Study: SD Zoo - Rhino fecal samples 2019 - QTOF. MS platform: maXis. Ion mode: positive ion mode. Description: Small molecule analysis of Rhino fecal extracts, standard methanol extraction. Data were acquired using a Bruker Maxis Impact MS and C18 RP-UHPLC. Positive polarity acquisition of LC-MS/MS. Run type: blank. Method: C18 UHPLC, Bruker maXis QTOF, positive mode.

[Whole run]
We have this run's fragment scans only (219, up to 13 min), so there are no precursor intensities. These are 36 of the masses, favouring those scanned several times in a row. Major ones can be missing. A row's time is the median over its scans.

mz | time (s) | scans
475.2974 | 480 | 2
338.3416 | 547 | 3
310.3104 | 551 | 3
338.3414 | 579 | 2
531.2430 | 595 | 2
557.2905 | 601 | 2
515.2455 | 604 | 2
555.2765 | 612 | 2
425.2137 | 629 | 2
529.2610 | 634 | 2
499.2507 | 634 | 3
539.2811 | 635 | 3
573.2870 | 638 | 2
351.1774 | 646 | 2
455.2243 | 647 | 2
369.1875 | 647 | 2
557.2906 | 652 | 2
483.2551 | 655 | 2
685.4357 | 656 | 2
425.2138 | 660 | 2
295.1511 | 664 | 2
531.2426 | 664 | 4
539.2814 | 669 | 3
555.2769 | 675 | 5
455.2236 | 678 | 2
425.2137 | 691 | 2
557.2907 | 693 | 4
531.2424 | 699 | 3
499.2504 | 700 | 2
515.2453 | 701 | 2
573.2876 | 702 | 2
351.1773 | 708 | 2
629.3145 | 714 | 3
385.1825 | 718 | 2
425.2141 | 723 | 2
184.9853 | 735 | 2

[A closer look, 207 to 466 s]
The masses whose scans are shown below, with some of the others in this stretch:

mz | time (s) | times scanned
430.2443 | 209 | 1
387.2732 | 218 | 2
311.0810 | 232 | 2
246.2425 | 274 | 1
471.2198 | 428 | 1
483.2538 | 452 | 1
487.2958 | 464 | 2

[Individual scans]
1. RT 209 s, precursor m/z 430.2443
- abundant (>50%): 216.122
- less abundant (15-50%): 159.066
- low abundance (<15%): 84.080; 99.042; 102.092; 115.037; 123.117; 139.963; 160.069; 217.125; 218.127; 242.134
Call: [M+H]+ of C21H35NO8, probably COC(=O)CCC(=O)OCCN1C(C)(C)CC(OC(=O)CCC(=O)OC)CC1(C)C. Confidence 0.78. Likely class: Carboxylic acids and derivatives.
Ranked candidates for C21H35NO8 [M+H]+: 0.78 COC(=O)CCC(=O)OCCN1C(C)(C)CC(OC(=O)CCC(=O)OC)CC1(C)C; 0.22 other
Peak formulas, by exact mass: 216.122 C10H18NO4+; 159.066 C7H11O4+ (*CCOC(=O)CCC(=O)OC); 123.117 C9H15+

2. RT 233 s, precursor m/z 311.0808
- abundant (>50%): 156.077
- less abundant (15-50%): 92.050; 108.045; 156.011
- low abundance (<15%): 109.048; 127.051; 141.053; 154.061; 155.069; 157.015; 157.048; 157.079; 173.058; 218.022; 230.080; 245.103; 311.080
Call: [M+H]+ of C12H14N4O4S, probably Sulfadimethoxine, COc1cc(NS(=O)(=O)c2ccc(N)cc2)nc(OC)n1. Confidence 0.79. Likely class: Benzene and substituted derivatives.
Ranked candidates for C12H14N4O4S [M+H]+: 0.79 Sulfadimethoxine, COc1cc(NS(=O)(=O)c2ccc(N)cc2)nc(OC)n1; 0.09 sulphamoprine, COc1cc(OC)nc(NS(=O)(=O)c2ccc(N)cc2)n1; 0.05 Sulfadoxine, COc1ncnc(NS(=O)(=O)c2ccc(N)cc2)c1OC; 0.07 other
Peak formulas, by exact mass: 311.080 precursor; 245.103 C12H13N4O2+ loss of H2O2S; 218.022 C6H8N3O4S+ (*S(=O)(=O)Nc1cc(OC)nc(OC)n1); 156.077 C6H10N3O2+ (*Nc1cc(OC)nc(OC)n1); 156.011 C6H6NO2S+ (*S(=O)(=O)c1ccc(N)cc1); 154.061 C6H8N3O2+ (*Nc1cc(OC)nc(OC)n1); 108.045 C6H6NO+; 92.050 C6H6N+ (*c1ccc(N)cc1)

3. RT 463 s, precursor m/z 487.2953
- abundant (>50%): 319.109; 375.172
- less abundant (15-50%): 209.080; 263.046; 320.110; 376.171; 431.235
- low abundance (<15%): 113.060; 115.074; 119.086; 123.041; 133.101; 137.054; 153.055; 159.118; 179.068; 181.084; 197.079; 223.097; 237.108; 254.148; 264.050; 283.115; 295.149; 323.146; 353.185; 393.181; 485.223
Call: Tentatively CC(C)(C)c1cc2c(c(C(C)(C)C)c1)OP(=O)(O)Oc1c(cc(C(C)(C)C)cc1C(C)(C)C)C2 (C29H43O4P, [M+H]+). A better scan would help confirm this. Confidence 0.53.
Ranked candidates for C29H43O4P [M+H]+: 0.53 CC(C)(C)c1cc2c(c(C(C)(C)C)c1)OP(=O)(O)Oc1c(cc(C(C)(C)C)cc1C(C)(C)C)C2; 0.47 other
Peak formulas, by exact mass: 431.235 C25H36O4P+ loss of C4H8; 375.172 C21H28O4P+ loss of C8H16; 319.109 C17H20O4P+ loss of C12H24; 263.046 C13H12O4P+; 159.118 C12H15+; 133.101 C10H13+; 119.086 C9H11+

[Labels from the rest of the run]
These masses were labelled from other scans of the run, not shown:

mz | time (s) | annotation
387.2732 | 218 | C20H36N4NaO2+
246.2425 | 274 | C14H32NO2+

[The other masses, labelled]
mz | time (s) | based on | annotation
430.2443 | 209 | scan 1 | likely COC(=O)CCC(=O)OCCN1C(C)(C)CC(OC(=O)CCC(=O)OC)CC1(C)C, C21H35NO8 [M+H]+, usually a lab contaminant
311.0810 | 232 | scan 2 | likely Sulfadimethoxine, C12H14N4O4S [M+H]+, often an added standard
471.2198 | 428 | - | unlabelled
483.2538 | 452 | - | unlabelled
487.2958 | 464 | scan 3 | tentatively CC(C)(C)c1cc2c(c(C(C)(C)C)c1)OP(=O)(O)Oc1c(cc(C(C)(C)C)cc1C(C)(C)C)C2, C29H43O4P [M+H]+, usually a lab contaminant